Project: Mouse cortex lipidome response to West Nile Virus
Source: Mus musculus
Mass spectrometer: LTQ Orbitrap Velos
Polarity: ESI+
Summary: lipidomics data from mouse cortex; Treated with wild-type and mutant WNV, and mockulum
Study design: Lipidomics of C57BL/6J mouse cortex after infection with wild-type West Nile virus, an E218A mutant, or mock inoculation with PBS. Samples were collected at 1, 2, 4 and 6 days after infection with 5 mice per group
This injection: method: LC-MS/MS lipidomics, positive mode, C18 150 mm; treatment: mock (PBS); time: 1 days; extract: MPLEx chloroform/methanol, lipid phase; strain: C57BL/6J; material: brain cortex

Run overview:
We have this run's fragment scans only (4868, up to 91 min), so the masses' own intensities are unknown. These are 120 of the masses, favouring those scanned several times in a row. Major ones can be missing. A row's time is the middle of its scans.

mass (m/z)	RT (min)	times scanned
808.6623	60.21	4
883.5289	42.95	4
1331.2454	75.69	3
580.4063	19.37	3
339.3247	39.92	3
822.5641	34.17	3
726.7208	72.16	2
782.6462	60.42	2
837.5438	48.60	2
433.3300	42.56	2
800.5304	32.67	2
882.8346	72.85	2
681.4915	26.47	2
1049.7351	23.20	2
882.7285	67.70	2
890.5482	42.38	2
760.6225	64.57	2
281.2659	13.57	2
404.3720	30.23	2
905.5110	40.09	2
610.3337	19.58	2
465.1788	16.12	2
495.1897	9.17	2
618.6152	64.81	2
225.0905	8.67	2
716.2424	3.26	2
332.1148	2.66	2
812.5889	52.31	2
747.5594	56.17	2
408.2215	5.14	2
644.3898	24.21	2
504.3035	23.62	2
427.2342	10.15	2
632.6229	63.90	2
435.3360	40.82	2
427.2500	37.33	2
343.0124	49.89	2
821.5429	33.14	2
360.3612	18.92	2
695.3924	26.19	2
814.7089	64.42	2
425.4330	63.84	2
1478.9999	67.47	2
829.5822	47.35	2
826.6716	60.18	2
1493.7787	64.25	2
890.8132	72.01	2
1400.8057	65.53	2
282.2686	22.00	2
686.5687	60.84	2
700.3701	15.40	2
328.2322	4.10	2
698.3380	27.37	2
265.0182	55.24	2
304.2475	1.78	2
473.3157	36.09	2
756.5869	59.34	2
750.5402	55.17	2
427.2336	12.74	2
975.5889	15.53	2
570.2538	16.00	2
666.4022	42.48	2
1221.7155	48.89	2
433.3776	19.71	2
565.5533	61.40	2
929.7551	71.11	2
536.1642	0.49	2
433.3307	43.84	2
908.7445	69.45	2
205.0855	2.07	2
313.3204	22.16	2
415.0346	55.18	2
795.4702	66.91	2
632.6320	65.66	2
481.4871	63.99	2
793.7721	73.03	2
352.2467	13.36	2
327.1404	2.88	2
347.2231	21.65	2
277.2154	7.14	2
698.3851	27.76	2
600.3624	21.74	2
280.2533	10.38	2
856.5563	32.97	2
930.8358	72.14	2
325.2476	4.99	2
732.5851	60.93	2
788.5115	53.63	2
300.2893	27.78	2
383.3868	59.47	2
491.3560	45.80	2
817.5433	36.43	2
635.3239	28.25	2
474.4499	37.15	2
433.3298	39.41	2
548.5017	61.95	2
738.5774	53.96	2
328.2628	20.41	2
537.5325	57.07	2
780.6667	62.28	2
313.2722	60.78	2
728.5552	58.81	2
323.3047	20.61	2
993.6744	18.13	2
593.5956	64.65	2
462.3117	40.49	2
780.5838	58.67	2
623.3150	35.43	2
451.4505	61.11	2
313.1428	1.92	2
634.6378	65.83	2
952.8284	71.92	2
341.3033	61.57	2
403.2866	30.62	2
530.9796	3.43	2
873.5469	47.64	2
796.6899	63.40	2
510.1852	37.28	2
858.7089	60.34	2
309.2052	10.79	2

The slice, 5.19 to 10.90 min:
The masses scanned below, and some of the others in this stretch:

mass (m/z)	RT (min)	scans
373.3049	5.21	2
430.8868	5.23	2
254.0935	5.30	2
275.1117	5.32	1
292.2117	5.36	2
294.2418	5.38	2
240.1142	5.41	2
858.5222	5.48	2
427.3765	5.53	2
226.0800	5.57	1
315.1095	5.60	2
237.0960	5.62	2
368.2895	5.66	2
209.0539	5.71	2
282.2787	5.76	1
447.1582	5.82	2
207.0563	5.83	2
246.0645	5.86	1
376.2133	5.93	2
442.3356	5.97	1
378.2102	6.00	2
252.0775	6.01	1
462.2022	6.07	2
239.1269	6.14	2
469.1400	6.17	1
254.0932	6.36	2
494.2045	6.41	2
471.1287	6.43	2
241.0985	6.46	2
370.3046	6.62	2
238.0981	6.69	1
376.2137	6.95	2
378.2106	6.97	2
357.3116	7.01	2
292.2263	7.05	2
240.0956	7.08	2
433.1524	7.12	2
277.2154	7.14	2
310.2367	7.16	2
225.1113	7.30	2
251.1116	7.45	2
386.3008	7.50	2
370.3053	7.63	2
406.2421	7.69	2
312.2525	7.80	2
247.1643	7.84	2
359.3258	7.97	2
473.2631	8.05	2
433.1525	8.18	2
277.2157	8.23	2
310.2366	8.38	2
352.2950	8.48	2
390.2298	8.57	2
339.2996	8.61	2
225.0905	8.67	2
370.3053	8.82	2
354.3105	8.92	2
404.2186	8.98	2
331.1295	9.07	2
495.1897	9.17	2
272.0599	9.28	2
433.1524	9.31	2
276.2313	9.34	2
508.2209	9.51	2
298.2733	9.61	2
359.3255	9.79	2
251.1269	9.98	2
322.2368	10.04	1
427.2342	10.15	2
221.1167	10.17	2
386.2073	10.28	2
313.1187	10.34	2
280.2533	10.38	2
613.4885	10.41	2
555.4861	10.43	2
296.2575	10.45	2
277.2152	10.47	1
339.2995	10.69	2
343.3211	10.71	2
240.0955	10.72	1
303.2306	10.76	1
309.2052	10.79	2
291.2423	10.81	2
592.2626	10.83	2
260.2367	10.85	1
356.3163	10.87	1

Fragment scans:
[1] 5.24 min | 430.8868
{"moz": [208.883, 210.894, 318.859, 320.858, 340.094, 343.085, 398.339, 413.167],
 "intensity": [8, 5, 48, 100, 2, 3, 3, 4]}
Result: Reads as inorganic or metal-containing ion. A better scan would help confirm this.

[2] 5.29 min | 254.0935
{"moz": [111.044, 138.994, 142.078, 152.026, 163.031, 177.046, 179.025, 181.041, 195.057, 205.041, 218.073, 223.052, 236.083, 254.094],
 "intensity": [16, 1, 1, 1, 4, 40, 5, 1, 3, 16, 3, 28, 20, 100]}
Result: Likely formula C13H16ClNO2 ([M+H]+, ion C13H17ClNO2+). Class: Benzene and substituted derivatives.
Possible structures for C13H16ClNO2 [M+H]+ (probability):
- Cyclohexanone, 2-(2-chlorophenyl)-6-hydroxy-2-(methylamino), CNC1(c2ccccc2Cl)CCCC(O)C1=O: 0.24
- 4-Hydroxyketamine, CNC1(c2ccccc2Cl)CC(O)CCC1=O: 0.17
- CNC1(c2ccccc2Cl)CCC(O)CC1=O: 0.13
- not listed: 0.46
Fragment ions:
- 254.094: C13H17ClNO2+ precursor
- 236.083: C13H15ClNO+ loss of H2O
- 223.052: C12H12ClO2+ loss of CH5N
- 218.073: C13H13ClN+ loss of 2 H2O
- 205.041: C12H10ClO+
- 195.057: C11H12ClO+ loss of C2H5NO
- 179.025: C10H8ClO+ loss of C3H9NO
- 177.046: C11H10Cl+ loss of C2H7NO2
- 163.031: C10H8Cl+ loss of C3H9NO2
- 111.044: C6H7O2+ loss of C7H10ClN

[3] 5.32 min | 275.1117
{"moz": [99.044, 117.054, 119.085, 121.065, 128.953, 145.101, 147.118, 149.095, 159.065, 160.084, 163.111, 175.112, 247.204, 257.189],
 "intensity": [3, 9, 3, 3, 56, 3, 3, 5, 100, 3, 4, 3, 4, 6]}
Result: Tentative composition C12H19O7+. A better scan would help confirm this.
Possible structures for C12H18O7 [M+H]+ (probability):
- 2,3-diacetyloxypropyl 4-oxopentanoate, CC(=O)CCC(=O)OCC(COC(C)=O)OC(C)=O: 0.16
- CC(=O)CCC(=O)OC(COC(C)=O)COC(C)=O (in silico): 0.06
- not listed: 0.78
Fragment ions:
- 159.065: C7H11O4+ loss of C5H8O3
- 149.095: C10H13O+ loss of C2H6O6
- 117.054: C5H9O3+ loss of C7H10O4

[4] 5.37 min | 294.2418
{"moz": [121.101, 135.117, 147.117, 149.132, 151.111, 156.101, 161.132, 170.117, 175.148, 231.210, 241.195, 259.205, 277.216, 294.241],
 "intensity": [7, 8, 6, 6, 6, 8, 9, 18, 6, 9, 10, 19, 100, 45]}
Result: Ion formula C18H32NO2+; adduct and structure open.
Fragment ions:
- 294.241: C18H32NO2+ precursor
- 277.216: C18H29O2+ loss of NH3
- 259.205: C18H27O+ loss of H2O + NH3
- 241.195: C18H25+ loss of 2 H2O + NH3
- 231.210: C17H27+ loss of CH5NO2
- 175.148: C13H19+ loss of C5H13NO2
- 170.117: C9H16NO2+ loss of C9H16
- 161.132: C12H17+ loss of C6H15NO2
- 156.101: C8H14NO2+ loss of C10H18
- 151.111: C10H15O+ loss of C8H17NO
- 149.132: C11H17+ loss of C7H15NO2
- 147.117: C11H15+ loss of C7H17NO2
- 135.117: C10H15+ loss of C8H17NO2
- 121.101: C9H13+ loss of C9H19NO2

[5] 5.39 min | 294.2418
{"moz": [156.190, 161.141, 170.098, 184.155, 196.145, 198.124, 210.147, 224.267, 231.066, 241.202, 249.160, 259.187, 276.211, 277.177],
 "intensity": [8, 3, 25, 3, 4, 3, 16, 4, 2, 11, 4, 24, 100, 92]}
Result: Tentative composition C18H32NO2+. A better scan would help confirm this. Much of the strong signal is not assigned to this ion.

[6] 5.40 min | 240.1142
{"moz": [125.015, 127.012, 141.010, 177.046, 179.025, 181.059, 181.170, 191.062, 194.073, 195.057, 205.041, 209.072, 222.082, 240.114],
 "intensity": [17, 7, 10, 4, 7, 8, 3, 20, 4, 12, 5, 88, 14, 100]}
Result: Ion formula C13H19ClNO+; adduct and structure open.
Fragment ions:
- 240.114: C13H19ClNO+ precursor
- 209.072: C12H14ClO+ loss of CH5N
- 195.057: C11H12ClO+ loss of C2H7N
- 194.073: C11H13ClN+ loss of C2H6O
- 191.062: C12H12Cl+
- 177.046: C11H10Cl+
- 141.010: C7H6ClO+ loss of C6H13N
- 125.015: C7H6Cl+ loss of C6H13NO

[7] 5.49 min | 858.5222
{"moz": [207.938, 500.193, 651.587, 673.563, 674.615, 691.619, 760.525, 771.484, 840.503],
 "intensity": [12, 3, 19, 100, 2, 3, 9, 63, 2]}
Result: Likely formula C46H78NO10P ([M+Na]+, ion C46H78NNaO10P+). Class: Glycerophospholipids. A better scan would help confirm this.

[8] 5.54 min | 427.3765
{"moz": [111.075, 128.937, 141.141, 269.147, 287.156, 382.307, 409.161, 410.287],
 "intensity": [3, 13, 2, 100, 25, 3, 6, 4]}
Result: Ion formula C26H51O4+; adduct and structure open. A better scan would help confirm this. Much of the strong signal is not assigned to this ion.

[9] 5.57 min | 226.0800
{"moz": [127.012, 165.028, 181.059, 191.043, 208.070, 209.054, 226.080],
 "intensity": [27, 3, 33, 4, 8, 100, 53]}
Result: Neutral losses: NH3 to 209.054, CH3NO to 181.059.

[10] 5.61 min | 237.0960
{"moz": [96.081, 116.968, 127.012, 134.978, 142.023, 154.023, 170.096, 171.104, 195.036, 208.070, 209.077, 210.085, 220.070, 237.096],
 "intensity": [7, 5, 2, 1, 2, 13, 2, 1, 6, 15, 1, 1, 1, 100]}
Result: No confident match or formula.

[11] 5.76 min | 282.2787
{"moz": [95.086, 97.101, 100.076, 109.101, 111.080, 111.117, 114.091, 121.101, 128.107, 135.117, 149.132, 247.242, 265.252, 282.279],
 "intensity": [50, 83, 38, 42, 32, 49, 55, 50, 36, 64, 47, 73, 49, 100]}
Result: Tentatively the lipid FA 18:1 amide (C18H35NO, [M+H]+).
Fragment ions:
- 282.279: C18H36NO+ precursor
- 265.252: C18H33O+ loss of NH3
- 247.242: C18H31+ loss of H2O + NH3
- 149.132: C11H17+
- 135.117: C10H15+
- 128.107: C7H14NO+ loss of C11H22
- 121.101: C9H13+
- 114.091: C6H12NO+ loss of C12H24
- 111.117: C8H15+ loss of C10H21NO
- 111.080: C7H11O+ loss of C11H25N
- 109.101: C8H13+ loss of C10H23NO
- 100.076: C5H10NO+ loss of C13H26
- 97.101: C7H13+ loss of C11H23NO
- 95.086: C7H11+ loss of C11H25NO

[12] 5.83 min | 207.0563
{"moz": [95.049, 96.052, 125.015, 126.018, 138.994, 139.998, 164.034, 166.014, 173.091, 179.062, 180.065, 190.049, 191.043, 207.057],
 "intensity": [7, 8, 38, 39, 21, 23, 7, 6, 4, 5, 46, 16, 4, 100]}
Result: Reads as calcium adduct ion (CaC6H16N2OCl+).

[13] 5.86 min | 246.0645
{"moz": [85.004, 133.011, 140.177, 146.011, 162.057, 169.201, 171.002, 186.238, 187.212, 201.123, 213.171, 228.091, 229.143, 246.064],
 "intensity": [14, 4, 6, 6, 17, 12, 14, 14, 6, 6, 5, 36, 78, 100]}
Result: Ion formula C12H14ClNNaO+; adduct and structure open. Another ion of the same compound would help confirm this.

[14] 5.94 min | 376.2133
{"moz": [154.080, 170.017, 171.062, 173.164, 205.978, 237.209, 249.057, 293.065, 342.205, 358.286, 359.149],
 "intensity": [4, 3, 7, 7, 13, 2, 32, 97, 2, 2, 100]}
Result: Tentative composition C21H31ClN3O+. A better scan would help confirm this. Much of the strong signal is not assigned to this ion.

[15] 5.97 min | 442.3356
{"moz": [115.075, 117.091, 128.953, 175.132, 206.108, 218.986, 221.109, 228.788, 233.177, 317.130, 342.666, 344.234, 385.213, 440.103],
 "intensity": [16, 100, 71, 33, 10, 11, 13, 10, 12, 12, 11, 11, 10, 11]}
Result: Likely PPG (7), CC(O)COC(C)COC(C)COC(C)COC(C)COC(C)COC(C)CO or a close isomer (C21H44O8, [M+NH4]+).

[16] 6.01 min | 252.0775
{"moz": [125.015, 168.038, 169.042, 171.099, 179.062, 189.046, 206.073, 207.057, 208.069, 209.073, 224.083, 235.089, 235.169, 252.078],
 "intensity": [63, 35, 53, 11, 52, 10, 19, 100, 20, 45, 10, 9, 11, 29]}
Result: Likely formula C13H14ClNO2 ([M+H]+, ion C13H15ClNO2+). Class: Benzene and substituted derivatives.
Possible structures for C13H14ClNO2 [M+H]+ (probability):
- N-[(1S)-1-(2-chlorophenyl)-2-oxocyclohexyl]formamide, O=CNC1(c2ccccc2Cl)CCCCC1=O (in silico): 0.20
- not listed: 0.80
Fragment ions:
- 252.078: C13H15ClNO2+ precursor
- 224.083: C12H15ClNO+ loss of CO
- 209.073: C12H14ClO+ loss of HNCO
- 207.057: C12H12ClO+ loss of CH3NO
- 206.073: C12H13ClN+ loss of CH2O2
- 189.046: C12H10Cl+ loss of CH5NO2
- 179.062: C11H12Cl+ loss of C2H3NO2
- 169.042: C9H10ClO+ loss of C4H5NO
- 125.015: C7H6Cl+ loss of C6H9NO2

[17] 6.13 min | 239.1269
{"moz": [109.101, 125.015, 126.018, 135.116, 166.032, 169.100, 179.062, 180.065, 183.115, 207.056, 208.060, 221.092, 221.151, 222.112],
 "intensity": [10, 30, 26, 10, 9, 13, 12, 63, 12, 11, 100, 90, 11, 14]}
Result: Tentative composition C13H19O4+. The call may need more than this one scan.

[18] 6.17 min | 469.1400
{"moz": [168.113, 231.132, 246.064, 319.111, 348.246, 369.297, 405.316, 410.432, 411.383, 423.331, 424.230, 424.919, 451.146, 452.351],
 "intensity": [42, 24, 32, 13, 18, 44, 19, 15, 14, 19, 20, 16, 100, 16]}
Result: Tentative composition C24H28Cl2N2NaO2+. Another ion of the same compound would help confirm this.

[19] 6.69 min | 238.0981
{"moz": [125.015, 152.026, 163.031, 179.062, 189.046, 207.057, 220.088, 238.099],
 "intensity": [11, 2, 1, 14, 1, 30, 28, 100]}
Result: Neutral formula C13H16ClNO ([M+H]+); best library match Ketamine, SMILES CNC1(c2ccccc2Cl)CCCCC1=O.
Fragment ions:
- 238.099: C13H17ClNO+ precursor
- 220.088: C13H15ClN+ loss of H2O
- 207.057: C12H12ClO+ loss of CH5N
- 189.046: C12H10Cl+
- 179.062: C11H12Cl+ loss of C2H5NO
- 163.031: C10H8Cl+ loss of C3H9NO
- 152.026: C8H7ClN+ loss of C5H10O
- 125.015: C7H6Cl+ chlorobenzyl

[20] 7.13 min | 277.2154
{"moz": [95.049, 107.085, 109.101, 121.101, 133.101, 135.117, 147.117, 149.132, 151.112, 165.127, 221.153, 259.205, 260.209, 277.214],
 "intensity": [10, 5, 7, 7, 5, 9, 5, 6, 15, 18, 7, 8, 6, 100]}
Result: Ion formula C18H29O2+; adduct and structure open.
Fragment ions:
- 277.214: C18H29O2+ precursor
- 259.205: C18H27O+ loss of H2O
- 221.153: C14H21O2+ loss of C4H8
- 165.127: C11H17O+ loss of C7H12O
- 151.112: C10H15O+ loss of C8H14O
- 149.132: C11H17+ loss of C7H12O2
- 147.117: C11H15+ loss of C7H14O2
- 135.117: C10H15+ loss of C8H14O2
- 133.101: C10H13+ loss of C8H16O2
- 121.101: C9H13+ loss of C9H16O2
- 109.101: C8H13+ loss of C10H16O2
- 107.085: C8H11+ loss of C10H18O2
- 95.049: C6H7O+ loss of C12H22O

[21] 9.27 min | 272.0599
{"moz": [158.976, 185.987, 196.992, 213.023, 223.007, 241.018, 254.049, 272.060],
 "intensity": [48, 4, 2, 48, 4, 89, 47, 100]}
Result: Likely formula C13H15Cl2NO ([M+H]+, ion C13H16Cl2NO+).
Possible structures for C13H15Cl2NO [M+H]+ (probability):
- CNC1(c2cccc(Cl)c2Cl)CCCCC1=O (in silico): 0.14
- CNC1(c2ccc(Cl)c(Cl)c2)CCCCC1=O (in silico): 0.06
- CNC1(c2ccc(Cl)cc2Cl)CCCCC1=O (in silico): 0.03
- not listed: 0.77
Fragment ions:
- 272.060: C13H16Cl2NO+ precursor
- 254.049: C13H14Cl2N+ loss of H2O
- 241.018: C12H11Cl2O+ loss of CH5N
- 223.007: C12H9Cl2+
- 213.023: C11H11Cl2+ loss of C2H5NO
- 185.987: C8H6Cl2N+ loss of C5H10O
- 158.976: C7H5Cl2+ loss of C6H11NO

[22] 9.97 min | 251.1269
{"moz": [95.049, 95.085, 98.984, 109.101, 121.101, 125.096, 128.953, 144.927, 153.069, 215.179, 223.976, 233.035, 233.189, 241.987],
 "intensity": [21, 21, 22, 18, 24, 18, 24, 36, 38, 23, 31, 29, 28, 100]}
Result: Tentative composition C14H19O4+.

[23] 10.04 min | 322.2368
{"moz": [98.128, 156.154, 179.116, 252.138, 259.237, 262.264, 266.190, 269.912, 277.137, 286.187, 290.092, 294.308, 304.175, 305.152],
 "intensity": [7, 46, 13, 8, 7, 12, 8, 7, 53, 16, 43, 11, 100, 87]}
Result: Tentative composition C19H32NO3+. Much of the strong signal is not assigned to this ion.

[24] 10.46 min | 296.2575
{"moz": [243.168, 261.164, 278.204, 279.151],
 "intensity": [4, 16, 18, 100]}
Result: Tentative composition C18H34NO2+. Another ion of the same compound would help confirm this. Much of the strong signal is not assigned to this ion.

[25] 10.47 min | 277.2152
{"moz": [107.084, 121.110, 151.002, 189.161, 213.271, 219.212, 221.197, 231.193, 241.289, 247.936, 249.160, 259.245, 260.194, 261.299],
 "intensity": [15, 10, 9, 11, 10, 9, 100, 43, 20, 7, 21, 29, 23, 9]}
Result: Tentative composition C18H29O2+. Another ion of the same compound would help confirm this. Much of the strong signal is not assigned to this ion.

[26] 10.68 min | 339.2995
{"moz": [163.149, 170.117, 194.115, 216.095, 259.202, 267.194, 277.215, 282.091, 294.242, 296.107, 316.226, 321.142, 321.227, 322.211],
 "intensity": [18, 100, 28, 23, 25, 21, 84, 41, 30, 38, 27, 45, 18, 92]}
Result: Tentative composition C20H39N2O2+. A better scan would help confirm this.

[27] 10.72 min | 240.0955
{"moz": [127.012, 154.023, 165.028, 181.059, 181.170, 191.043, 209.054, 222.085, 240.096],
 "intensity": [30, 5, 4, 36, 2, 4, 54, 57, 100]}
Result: Neutral losses: H2O to 222.085, CH5N to 209.054.

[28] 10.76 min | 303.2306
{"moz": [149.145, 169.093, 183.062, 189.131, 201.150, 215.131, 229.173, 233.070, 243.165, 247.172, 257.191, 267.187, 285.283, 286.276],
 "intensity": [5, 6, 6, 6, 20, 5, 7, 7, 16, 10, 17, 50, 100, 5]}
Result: Tentative composition C20H31O2+. Much of the strong signal is not assigned to this ion.

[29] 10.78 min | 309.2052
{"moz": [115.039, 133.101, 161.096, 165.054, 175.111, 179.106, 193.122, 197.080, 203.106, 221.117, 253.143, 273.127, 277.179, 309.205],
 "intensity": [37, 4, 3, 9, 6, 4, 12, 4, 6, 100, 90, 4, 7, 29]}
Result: Ion formula C18H29O4+; adduct and structure open.
Fragment ions:
- 309.205: C18H29O4+ precursor
- 277.179: C17H25O3+ loss of CH4O
- 253.143: C14H21O4+ loss of C4H8
- 221.117: C13H17O3+ loss of C5H12O
- 197.080: C10H13O4+ loss of C8H16
- 193.122: C12H17O2+ loss of C6H12O2
- 175.111: C12H15O+ loss of C6H14O3
- 165.054: C9H9O3+ loss of C9H20O
- 115.039: C5H7O3+ loss of C13H22O

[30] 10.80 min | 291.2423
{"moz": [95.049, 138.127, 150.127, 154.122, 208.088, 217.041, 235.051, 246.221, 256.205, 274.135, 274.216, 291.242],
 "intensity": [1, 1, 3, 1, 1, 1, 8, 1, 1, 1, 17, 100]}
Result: Ion formula C18H31N2O+; adduct and structure open.
Fragment ions:
- 291.242: C18H31N2O+ precursor
- 274.216: C18H28NO+ loss of NH3
- 246.221: C17H28N+ loss of CH3NO
- 150.127: C10H16N+ loss of C8H15NO
- 95.049: C6H7O+ loss of C12H24N2

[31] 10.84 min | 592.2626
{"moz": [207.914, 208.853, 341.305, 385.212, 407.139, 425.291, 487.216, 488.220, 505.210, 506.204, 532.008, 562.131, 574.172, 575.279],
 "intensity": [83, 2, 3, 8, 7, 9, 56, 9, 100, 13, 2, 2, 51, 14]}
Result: Ion formula C28H44NNaO9P+; adduct and structure open. A better scan would help confirm this.

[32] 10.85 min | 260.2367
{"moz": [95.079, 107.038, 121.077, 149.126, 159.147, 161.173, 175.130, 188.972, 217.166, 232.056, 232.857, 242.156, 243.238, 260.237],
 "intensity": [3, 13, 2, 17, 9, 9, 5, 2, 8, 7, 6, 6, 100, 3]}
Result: Tentative composition C18H30N+. A better scan would help confirm this. Much of the strong signal is not assigned to this ion.

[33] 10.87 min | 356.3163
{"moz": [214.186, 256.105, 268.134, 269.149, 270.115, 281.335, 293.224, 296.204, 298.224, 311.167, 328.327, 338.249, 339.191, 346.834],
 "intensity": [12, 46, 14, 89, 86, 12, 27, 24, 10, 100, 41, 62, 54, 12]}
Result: Tentative composition C21H42NO3+. A better scan would help confirm this. Much of the strong signal is not assigned to this ion.

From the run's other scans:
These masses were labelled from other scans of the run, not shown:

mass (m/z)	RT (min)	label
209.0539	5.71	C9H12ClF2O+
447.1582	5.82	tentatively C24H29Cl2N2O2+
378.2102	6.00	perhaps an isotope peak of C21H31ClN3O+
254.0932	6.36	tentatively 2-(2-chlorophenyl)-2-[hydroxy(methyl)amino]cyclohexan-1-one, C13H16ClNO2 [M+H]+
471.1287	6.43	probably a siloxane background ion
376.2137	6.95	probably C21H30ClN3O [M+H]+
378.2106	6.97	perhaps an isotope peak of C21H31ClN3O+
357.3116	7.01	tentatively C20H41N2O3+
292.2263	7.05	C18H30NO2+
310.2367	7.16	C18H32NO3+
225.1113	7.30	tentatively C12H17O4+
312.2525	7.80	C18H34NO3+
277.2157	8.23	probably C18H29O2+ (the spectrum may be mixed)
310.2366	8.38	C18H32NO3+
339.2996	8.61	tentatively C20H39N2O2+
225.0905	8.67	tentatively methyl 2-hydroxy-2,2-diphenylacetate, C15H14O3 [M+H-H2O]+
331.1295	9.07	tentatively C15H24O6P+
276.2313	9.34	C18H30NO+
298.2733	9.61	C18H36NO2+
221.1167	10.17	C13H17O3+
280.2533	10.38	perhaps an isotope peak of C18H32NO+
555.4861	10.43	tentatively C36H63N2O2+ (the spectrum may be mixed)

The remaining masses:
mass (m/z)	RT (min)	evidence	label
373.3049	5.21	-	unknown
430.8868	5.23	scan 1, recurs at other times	probably an inorganic or metal-containing ion (perhaps background, or a peak's tail)
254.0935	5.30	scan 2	probably C13H16ClNO2 [M+H]+
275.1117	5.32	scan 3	tentatively C12H19O7+
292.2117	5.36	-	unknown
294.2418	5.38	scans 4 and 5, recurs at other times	C18H32NO2+ (perhaps background, or a peak's tail)
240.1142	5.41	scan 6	C13H19ClNO+
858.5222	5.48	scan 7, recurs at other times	probably C46H78NO10P [M+Na]+ (perhaps background, or a peak's tail)
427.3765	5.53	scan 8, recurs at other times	probably C26H51O4+ (the spectrum may be mixed) (perhaps background, or a peak's tail)
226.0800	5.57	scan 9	unknown
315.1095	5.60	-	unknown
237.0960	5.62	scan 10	unknown
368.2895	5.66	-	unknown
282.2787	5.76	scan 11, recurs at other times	tentatively FA 18:1 amide, C18H35NO [M+H]+, usually a lab contaminant (perhaps background, or a peak's tail)
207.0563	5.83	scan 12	probably a calcium adduct ion
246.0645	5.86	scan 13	probably C12H14ClNNaO+
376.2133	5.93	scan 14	tentatively C21H31ClN3O+ (the spectrum may be mixed)
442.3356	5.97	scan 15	likely PPG (7) or an isomer, C21H44O8 [M+NH4]+, usually a lab contaminant
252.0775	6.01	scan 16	probably C13H14ClNO2 [M+H]+
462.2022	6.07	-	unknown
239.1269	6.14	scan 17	tentatively C13H19O4+
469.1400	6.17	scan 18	tentatively C24H28Cl2N2NaO2+
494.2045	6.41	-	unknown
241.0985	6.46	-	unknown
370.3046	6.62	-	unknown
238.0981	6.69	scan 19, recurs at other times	putatively Ketamine, C13H16ClNO [M+H]+ (perhaps background, or a peak's tail)
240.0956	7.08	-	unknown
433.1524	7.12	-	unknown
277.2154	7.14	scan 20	C18H29O2+
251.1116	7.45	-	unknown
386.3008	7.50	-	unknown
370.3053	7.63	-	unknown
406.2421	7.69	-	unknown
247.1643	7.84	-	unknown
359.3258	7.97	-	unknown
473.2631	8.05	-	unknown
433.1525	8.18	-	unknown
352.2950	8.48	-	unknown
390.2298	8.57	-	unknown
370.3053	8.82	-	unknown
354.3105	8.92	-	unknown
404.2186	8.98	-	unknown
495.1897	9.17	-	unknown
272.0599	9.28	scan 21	probably C13H15Cl2NO [M+H]+
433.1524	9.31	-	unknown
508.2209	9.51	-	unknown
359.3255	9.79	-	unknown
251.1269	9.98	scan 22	tentatively C14H19O4+
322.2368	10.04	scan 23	tentatively C19H32NO3+ (the spectrum may be mixed)
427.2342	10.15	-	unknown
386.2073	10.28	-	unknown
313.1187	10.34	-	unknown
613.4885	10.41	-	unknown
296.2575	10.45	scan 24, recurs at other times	tentatively C18H34NO2+ (the spectrum may be mixed) (perhaps background, or a peak's tail)
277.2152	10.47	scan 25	tentatively C18H29O2+ (the spectrum may be mixed)
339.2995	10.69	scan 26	tentatively C20H39N2O2+
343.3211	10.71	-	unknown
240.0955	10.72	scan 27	unknown
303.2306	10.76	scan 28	tentatively C20H31O2+ (the spectrum may be mixed)
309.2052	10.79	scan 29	C18H29O4+
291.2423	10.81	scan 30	C18H31N2O+
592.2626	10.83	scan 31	probably C28H44NNaO9P+
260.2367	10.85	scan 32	tentatively C18H30N+ (the spectrum may be mixed)
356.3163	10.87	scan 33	tentatively C21H42NO3+ (the spectrum may be mixed)